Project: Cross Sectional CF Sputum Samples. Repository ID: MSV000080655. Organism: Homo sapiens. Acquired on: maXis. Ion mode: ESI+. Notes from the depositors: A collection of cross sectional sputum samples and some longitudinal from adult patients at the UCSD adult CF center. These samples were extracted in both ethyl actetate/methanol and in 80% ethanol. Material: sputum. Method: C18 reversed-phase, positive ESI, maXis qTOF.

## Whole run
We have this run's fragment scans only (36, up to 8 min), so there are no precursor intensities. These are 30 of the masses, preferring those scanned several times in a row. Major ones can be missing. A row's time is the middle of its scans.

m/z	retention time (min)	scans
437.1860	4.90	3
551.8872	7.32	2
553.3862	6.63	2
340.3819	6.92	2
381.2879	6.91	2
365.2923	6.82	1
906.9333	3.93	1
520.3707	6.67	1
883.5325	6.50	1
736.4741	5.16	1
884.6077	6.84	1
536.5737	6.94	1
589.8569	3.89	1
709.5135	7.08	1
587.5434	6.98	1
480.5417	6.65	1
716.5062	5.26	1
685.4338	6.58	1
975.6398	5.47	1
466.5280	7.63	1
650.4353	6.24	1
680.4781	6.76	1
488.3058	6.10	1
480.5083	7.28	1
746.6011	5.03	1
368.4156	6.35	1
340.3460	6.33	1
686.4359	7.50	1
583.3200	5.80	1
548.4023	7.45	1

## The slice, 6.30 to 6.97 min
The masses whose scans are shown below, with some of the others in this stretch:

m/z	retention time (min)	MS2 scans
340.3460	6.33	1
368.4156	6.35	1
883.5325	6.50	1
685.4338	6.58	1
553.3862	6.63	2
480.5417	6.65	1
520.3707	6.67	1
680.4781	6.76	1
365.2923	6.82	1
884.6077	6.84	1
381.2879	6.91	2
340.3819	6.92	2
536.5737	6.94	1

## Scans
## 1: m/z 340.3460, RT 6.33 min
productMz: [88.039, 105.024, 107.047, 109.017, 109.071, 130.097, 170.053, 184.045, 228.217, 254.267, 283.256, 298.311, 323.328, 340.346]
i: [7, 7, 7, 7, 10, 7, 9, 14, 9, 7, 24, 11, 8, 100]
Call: Fragments with one fitting formula: 130.097 C5H12N3O+, 88.039 C3H6NO2+.

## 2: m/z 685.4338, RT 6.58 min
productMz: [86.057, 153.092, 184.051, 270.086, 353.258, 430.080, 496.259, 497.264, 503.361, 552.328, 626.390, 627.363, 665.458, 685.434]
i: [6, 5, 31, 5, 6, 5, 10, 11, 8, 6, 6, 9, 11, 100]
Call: Best ion formula, uncertain: C42H63NaO4P+. This ion alone may not settle the call.

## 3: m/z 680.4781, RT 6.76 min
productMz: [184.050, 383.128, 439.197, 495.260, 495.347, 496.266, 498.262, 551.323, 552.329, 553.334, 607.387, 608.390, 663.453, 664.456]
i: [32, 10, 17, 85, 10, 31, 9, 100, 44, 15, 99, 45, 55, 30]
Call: Best ion formula, uncertain: C42H67NO4P+. This scan alone may not settle the call.

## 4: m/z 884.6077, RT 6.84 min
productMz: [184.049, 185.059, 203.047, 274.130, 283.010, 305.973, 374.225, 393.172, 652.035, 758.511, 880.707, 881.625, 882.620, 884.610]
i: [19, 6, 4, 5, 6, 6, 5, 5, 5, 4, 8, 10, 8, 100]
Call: Ion formula C46H87NNaO13+; adduct and structure open. This ion alone may not settle the call.

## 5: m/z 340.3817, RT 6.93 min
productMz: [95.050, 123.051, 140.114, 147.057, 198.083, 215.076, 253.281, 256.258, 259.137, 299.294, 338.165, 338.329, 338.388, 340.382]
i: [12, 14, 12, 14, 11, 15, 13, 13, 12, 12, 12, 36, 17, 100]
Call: Fragments with one fitting formula: 95.050 C6H7O+.

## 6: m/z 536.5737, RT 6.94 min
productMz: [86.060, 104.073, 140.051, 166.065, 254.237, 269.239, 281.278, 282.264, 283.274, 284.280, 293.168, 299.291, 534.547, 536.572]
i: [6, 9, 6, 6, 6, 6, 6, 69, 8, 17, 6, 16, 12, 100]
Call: Fragments with one fitting formula: 140.051 C10H6N+, 86.060 C4H8NO+.

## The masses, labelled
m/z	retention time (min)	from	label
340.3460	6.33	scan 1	unknown
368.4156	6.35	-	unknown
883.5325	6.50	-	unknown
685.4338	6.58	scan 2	tentatively C42H63NaO4P+
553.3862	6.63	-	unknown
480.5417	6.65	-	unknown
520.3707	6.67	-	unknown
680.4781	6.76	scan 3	tentatively C42H67NO4P+
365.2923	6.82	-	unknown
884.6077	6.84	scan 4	probably C46H87NNaO13+
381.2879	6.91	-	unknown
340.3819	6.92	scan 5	unknown
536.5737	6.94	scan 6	unknown